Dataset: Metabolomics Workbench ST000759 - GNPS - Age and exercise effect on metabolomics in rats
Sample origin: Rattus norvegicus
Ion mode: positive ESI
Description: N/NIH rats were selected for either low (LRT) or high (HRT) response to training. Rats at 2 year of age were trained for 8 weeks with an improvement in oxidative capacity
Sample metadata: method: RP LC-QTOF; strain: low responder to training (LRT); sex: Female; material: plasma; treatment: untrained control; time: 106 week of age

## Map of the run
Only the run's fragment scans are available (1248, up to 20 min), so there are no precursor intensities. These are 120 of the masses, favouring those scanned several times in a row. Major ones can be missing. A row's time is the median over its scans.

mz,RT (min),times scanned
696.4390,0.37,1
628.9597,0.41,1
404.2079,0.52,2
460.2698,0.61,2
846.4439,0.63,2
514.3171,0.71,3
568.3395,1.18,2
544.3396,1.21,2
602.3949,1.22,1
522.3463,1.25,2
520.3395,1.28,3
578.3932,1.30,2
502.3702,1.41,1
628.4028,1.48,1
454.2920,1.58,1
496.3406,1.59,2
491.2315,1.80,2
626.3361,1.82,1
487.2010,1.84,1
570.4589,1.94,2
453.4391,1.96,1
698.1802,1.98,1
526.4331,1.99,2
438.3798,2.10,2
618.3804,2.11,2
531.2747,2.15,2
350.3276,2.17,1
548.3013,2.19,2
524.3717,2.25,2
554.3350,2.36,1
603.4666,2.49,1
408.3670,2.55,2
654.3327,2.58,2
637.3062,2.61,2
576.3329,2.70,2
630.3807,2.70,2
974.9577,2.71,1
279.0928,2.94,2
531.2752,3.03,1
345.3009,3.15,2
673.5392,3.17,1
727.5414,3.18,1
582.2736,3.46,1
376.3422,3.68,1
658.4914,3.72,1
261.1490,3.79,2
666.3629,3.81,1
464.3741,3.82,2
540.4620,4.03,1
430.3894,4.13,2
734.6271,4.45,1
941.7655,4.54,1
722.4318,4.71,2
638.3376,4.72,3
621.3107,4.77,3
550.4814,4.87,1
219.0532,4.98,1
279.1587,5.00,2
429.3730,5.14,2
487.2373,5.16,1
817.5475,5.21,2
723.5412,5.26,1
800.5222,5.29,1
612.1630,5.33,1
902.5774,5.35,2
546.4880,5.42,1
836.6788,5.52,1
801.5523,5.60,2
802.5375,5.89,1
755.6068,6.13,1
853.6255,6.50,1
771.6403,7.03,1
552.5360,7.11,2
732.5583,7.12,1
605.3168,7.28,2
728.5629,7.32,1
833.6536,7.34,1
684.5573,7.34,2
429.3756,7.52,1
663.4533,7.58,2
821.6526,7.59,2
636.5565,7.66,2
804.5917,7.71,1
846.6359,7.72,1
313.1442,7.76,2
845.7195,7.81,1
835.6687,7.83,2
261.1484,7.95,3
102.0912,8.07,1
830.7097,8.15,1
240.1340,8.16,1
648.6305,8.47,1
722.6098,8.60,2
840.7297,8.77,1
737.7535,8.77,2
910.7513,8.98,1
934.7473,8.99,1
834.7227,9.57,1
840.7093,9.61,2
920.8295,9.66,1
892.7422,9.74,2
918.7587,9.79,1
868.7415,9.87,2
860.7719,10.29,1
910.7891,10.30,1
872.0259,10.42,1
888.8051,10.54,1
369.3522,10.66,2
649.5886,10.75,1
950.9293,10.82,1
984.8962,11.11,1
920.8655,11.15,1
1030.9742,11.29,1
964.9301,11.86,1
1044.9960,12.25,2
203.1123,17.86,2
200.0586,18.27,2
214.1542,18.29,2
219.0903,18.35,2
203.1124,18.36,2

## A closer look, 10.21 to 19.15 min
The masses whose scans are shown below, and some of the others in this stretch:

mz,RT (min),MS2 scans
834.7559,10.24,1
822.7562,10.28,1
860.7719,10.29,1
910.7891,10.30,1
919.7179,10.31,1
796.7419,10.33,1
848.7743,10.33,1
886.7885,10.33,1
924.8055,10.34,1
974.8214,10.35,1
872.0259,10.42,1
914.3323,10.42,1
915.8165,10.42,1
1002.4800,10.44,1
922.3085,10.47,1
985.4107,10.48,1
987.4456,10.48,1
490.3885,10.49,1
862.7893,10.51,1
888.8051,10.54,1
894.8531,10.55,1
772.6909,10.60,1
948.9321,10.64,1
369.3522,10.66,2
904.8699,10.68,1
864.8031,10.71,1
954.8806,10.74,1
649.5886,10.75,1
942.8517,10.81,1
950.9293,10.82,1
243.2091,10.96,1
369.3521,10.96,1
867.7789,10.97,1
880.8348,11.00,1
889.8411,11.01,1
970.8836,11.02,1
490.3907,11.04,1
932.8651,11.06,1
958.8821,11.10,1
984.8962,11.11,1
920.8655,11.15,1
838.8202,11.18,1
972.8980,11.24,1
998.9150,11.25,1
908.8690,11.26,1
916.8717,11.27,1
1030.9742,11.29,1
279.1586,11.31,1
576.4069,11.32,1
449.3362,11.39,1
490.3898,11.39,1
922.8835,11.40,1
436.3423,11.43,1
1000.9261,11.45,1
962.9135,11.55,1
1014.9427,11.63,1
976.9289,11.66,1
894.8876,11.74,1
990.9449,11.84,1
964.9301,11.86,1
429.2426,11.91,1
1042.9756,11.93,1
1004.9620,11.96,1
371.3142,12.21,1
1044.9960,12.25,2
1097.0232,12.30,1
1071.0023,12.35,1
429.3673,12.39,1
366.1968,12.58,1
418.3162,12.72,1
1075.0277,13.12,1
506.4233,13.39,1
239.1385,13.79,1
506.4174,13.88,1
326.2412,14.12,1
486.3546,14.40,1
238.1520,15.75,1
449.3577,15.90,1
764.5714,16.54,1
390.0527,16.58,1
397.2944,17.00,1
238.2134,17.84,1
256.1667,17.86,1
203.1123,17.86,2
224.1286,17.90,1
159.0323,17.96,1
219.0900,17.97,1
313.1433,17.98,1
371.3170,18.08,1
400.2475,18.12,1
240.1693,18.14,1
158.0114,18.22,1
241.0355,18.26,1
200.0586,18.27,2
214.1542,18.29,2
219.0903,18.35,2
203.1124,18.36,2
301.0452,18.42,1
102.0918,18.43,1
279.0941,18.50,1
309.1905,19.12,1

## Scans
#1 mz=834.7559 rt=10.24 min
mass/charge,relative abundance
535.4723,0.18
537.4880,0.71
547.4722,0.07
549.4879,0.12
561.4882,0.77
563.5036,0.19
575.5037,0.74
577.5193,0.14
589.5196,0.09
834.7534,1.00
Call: Lipid: TG 49:2 (C52H96O6, [M+NH4]+).

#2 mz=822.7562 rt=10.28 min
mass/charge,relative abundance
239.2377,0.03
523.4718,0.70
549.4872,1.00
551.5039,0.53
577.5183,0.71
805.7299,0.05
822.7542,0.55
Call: Lipid: TG 48:1 (C51H96O6, [M+NH4]+).

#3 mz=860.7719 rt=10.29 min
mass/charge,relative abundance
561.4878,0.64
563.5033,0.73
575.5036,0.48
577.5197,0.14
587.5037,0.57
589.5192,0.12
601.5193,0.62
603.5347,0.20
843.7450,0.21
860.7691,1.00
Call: Lipid: TG 51:3 (C54H98O6, [M+NH4]+).

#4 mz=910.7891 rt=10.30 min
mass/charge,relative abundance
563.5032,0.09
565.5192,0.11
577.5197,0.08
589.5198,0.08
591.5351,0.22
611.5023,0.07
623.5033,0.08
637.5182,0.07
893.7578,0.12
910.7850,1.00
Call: Level 3: TG 55:6 | C58H100O6 | [M+NH4]+.

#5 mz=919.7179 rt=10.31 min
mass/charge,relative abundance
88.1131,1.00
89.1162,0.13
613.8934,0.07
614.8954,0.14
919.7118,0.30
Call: Tentative composition C57H100KO6+. Another ion of the same compound would help confirm this.

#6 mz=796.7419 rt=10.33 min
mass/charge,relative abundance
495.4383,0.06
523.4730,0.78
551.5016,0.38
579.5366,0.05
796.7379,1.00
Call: Lipid: TG 46:0 (C49H94O6, [M+NH4]+).

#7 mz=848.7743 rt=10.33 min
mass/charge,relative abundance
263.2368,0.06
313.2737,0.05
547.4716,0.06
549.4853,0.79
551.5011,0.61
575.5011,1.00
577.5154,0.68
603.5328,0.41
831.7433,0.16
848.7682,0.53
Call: Lipid: TG 50:2 (C53H98O6, [M+NH4]+).

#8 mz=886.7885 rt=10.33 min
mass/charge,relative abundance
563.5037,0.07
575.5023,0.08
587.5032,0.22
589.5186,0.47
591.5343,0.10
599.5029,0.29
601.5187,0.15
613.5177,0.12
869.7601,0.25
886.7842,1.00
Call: Lipid: TG 53:4 (C56H100O6, [M+NH4]+).

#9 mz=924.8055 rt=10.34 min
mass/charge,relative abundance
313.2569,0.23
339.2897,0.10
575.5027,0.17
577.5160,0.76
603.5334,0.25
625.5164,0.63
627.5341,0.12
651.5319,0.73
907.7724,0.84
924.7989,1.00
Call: [M+NH4]+ of TG 56:6, C59H102O6 (rule-based lipid annotation). Only the total of carbons and double bonds is known.

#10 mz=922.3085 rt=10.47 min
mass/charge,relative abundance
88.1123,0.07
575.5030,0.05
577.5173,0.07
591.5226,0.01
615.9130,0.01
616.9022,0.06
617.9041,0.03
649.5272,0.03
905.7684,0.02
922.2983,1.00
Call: Small ions: 88.1123 C5H14N+.

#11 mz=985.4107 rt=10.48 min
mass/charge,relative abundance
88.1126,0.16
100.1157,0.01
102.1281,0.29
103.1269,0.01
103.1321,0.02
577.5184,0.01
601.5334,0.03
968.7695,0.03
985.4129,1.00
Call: Small ions: 102.1281 C6H16N+, 88.1126 C5H14N+.

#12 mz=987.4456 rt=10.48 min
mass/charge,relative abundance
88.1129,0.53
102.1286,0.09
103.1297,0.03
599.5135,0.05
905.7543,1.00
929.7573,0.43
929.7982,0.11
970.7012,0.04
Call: Small ions: 102.1286 C6H16N+, 88.1129 C5H14N+.

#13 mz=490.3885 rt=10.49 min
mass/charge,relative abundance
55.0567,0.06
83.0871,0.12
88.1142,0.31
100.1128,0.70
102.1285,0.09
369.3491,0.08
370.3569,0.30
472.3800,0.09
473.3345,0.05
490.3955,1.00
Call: Small ions: 102.1285 C6H16N+, 100.1128 C6H14N+.

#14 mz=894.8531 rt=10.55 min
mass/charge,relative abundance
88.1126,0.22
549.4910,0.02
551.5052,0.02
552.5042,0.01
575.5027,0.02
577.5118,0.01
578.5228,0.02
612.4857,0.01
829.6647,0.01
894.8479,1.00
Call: Ion formula C56H112NO6+; adduct and structure open. (p = 0.91) Class: Glycerolipids. A better scan would help confirm this.

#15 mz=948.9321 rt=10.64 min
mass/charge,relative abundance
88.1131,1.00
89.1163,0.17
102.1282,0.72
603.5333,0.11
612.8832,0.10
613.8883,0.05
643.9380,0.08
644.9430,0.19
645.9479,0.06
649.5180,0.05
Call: Small ions: 102.1282 C6H16N+, 88.1131 C5H14N+.

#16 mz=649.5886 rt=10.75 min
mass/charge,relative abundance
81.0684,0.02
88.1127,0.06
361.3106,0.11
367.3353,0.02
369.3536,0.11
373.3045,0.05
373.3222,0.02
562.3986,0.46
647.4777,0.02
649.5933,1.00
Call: Tentative composition C45H77O2+. A better scan would help confirm this.

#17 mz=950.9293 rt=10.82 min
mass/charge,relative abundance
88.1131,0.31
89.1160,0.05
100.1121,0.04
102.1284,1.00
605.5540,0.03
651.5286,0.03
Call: Small ions: 102.1284 C6H16N+, 88.1131 C5H14N+.

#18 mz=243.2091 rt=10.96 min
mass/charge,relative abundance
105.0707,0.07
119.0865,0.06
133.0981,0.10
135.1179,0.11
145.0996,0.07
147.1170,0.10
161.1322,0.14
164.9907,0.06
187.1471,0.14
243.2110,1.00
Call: Neutral losses: C4H8 to 187.1471. Small ions: 161.1322 C12H17+, 147.1170 C11H15+, 135.1179 C10H15+.

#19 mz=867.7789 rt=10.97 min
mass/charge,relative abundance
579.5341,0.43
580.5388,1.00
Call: Ion formula C55H104NaO5+; adduct and structure open. Another ion of the same compound would help confirm this.

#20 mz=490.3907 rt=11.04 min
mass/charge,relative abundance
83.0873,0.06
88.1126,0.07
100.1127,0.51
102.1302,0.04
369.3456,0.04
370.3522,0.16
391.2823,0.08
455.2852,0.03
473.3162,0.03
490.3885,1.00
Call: Small ions: 100.1127 C6H14N+, 88.1126 C5H14N+.

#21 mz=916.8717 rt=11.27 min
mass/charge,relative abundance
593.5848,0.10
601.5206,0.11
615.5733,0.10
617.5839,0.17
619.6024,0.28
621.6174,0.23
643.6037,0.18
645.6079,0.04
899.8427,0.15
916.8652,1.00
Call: Neutral losses: NH3 to 899.8427. Tentative composition C59H114NO5+.

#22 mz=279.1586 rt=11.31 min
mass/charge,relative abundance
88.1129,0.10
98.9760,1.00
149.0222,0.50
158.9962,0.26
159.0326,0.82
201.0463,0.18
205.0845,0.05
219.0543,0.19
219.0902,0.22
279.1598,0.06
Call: Reads as calcium adduct ion (CaC10H27N2O4+). (p = 0.73)

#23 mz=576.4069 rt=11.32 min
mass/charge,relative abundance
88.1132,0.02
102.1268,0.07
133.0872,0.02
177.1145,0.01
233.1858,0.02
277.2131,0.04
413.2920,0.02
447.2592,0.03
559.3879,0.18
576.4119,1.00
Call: Small ions: 102.1268 C6H16N+, 88.1132 C5H14N+.

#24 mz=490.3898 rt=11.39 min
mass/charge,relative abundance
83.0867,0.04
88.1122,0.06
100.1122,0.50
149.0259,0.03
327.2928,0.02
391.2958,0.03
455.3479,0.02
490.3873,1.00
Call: C30H52NO4+; most likely C30H51NO4 as [M+H]+. No structure assigned. (p = 0.85)

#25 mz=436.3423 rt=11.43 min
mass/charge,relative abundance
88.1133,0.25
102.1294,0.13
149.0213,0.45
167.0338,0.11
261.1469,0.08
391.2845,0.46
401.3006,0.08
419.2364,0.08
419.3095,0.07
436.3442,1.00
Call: Neutral losses: C2H7N to 391.2845. Tentative composition C26H46NO4+. A better scan would help confirm this.

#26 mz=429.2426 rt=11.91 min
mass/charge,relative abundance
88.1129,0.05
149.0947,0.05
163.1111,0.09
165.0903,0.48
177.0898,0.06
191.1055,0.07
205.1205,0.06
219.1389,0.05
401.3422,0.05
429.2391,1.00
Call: Small ions: 88.1129 C5H14N+. Formula candidates: C24H34ClN4O+ 0.10.

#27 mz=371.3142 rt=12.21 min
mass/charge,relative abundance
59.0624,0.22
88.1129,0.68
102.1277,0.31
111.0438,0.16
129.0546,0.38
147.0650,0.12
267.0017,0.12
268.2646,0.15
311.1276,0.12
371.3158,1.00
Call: Small ions: 102.1277 C6H16N+, 88.1129 C5H14N+.

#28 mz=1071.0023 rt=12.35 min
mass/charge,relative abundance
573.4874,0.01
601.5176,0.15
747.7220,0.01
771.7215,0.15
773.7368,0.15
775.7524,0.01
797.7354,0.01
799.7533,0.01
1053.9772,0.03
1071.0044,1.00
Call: Neutral losses: NH3 to 1053.9772. C69H132NO6+; most likely C69H128O6 as [M+NH4]+. No structure assigned. (p = 0.90) Class: Glycerolipids.

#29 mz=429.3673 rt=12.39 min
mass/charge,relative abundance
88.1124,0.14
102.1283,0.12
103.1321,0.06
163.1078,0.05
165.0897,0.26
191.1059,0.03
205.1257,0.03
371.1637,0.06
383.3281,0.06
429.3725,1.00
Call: Small ions: 102.1283 C6H16N+, 88.1124 C5H14N+.

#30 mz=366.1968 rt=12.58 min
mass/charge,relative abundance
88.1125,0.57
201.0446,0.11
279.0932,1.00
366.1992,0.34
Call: Small ions: 88.1125 C5H14N+. Formula candidates: C25H24N3+ 0.56.

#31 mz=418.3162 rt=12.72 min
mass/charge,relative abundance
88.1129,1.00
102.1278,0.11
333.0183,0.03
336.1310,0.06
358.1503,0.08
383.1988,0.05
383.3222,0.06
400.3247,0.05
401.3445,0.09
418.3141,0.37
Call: Small ions: 102.1278 C6H16N+, 88.1129 C5H14N+.

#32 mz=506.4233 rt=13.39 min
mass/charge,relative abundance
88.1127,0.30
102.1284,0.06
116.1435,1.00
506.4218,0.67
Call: Small ions: 116.1435 C7H18N+, 102.1284 C6H16N+, 88.1127 C5H14N+. Formula candidates: C31H56NO4+ 0.51. If right, neutral C31H55NO4, [M+H]+.

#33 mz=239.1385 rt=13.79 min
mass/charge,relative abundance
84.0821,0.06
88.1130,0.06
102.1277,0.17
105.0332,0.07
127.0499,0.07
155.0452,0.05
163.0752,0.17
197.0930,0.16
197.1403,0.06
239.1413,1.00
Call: Small ions: 155.0452 C6H7N2O3+, 127.0499 C5H7N2O2+, 102.1277 C6H16N+, 88.1130 C5H14N+. Formula candidates: C12H19N2O3+ 0.17.

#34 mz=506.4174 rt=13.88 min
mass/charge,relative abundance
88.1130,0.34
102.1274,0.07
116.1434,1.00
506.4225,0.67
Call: Small ions: 116.1434 C7H18N+, 102.1274 C6H16N+, 88.1130 C5H14N+.

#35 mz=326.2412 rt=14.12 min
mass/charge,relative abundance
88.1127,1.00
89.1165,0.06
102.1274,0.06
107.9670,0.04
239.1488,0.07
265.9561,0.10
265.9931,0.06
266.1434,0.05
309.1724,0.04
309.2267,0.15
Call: Small ions: 102.1274 C6H16N+, 88.1127 C5H14N+.

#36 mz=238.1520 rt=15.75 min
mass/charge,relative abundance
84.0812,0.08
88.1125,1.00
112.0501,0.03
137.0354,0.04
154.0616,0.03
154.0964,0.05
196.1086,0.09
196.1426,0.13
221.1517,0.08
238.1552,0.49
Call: Small ions: 88.1125 C5H14N+, 84.0812 C5H10N+.

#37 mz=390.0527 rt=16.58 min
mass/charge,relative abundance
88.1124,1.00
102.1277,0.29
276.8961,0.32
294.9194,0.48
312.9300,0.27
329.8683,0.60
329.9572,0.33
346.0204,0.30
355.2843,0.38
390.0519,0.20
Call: Small ions: 102.1277 C6H16N+, 88.1124 C5H14N+.

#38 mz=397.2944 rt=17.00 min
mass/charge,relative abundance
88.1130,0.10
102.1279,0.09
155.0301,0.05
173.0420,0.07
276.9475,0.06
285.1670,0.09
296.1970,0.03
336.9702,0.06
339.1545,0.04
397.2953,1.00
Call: Small ions: 102.1279 C6H16N+, 88.1130 C5H14N+.

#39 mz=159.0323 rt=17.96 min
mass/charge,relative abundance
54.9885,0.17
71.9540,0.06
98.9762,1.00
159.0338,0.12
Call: Likely inorganic or metal-containing ion. (p = 0.80)

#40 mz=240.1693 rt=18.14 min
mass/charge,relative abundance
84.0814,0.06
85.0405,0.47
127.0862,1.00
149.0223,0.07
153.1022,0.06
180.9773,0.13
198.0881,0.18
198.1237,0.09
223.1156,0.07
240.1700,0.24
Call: Small ions: 84.0814 C5H10N+.

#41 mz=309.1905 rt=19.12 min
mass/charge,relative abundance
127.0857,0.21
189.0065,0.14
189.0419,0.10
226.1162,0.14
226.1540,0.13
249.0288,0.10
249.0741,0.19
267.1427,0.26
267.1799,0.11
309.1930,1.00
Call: Neutral losses: C2H2O to 267.1799, C3H6 to 267.1427.

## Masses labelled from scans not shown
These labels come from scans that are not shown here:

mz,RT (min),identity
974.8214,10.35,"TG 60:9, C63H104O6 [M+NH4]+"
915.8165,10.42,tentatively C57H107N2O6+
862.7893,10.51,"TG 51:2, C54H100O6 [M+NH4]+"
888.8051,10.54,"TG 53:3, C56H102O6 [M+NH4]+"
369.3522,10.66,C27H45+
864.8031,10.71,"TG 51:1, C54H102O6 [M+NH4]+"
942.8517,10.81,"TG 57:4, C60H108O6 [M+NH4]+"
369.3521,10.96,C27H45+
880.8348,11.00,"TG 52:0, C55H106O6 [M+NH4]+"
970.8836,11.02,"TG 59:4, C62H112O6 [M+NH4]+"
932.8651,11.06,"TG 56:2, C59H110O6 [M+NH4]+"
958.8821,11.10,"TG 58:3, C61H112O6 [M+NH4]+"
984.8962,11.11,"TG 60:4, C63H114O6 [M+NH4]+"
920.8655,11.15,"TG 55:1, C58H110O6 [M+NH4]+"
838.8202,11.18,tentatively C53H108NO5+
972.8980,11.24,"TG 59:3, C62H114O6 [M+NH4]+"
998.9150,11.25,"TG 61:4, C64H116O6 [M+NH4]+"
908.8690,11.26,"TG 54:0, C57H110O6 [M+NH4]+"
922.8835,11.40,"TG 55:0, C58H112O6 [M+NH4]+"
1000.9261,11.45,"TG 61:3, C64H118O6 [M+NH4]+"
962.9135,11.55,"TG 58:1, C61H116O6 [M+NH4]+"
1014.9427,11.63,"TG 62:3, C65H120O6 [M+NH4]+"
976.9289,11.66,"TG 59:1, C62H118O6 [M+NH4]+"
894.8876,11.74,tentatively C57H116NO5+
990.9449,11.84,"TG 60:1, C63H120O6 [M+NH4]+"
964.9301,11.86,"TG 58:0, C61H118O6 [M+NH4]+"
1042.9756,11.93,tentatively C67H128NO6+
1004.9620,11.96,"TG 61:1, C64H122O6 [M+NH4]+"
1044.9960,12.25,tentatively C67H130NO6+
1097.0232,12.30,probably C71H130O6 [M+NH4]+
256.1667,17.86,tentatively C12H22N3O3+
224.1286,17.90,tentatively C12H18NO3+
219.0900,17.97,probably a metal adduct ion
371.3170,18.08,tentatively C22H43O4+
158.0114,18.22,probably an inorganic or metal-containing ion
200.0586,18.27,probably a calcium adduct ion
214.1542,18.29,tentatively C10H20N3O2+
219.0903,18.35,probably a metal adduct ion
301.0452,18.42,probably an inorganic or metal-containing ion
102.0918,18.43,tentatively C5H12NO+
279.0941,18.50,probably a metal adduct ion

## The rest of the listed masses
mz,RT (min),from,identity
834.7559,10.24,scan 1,"TG 49:2, C52H96O6 [M+NH4]+"
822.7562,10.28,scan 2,"TG 48:1, C51H96O6 [M+NH4]+"
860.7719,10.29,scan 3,"TG 51:3, C54H98O6 [M+NH4]+"
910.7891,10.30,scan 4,"TG 55:6, C58H100O6 [M+NH4]+"
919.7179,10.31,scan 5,tentatively C57H100KO6+
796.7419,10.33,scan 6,"TG 46:0, C49H94O6 [M+NH4]+"
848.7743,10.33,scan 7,"TG 50:2, C53H98O6 [M+NH4]+"
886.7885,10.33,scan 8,"TG 53:4, C56H100O6 [M+NH4]+"
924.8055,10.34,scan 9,"TG 56:6, C59H102O6 [M+NH4]+"
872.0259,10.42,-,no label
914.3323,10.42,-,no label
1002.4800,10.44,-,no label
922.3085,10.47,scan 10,no label
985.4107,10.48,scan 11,no label
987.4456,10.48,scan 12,no label
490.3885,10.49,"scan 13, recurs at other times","no label (perhaps background, or a peak's tail)"
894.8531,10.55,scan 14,probably C56H112NO6+
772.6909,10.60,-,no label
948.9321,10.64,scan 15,no label
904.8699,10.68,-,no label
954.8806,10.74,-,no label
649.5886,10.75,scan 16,tentatively C45H77O2+
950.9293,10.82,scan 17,no label
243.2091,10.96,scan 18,no label
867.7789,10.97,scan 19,probably C55H104NaO5+
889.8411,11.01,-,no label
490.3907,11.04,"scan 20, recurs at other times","no label (perhaps background, or a peak's tail)"
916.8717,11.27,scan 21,tentatively C59H114NO5+
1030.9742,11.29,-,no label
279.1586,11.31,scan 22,probably a calcium adduct ion
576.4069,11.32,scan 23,no label
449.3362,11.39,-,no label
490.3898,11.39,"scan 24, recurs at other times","probably C30H51NO4 [M+H]+ (perhaps background, or a peak's tail)"
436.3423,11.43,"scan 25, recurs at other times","tentatively C26H46NO4+ (perhaps background, or a peak's tail)"
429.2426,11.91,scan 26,no label
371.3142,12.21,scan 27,no label
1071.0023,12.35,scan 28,probably C69H128O6 [M+NH4]+
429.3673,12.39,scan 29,no label
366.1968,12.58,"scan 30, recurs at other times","no label (perhaps background, or a peak's tail)"
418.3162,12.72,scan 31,no label
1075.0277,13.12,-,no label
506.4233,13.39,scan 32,no label
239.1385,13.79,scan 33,no label
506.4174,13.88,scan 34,no label
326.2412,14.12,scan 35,no label
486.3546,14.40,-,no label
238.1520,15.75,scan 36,no label
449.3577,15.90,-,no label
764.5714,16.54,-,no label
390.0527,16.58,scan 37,no label
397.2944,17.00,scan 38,no label
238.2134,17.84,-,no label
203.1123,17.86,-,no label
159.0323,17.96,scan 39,probably an inorganic or metal-containing ion
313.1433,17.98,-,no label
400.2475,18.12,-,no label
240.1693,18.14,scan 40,no label
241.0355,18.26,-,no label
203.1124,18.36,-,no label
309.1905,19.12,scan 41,no label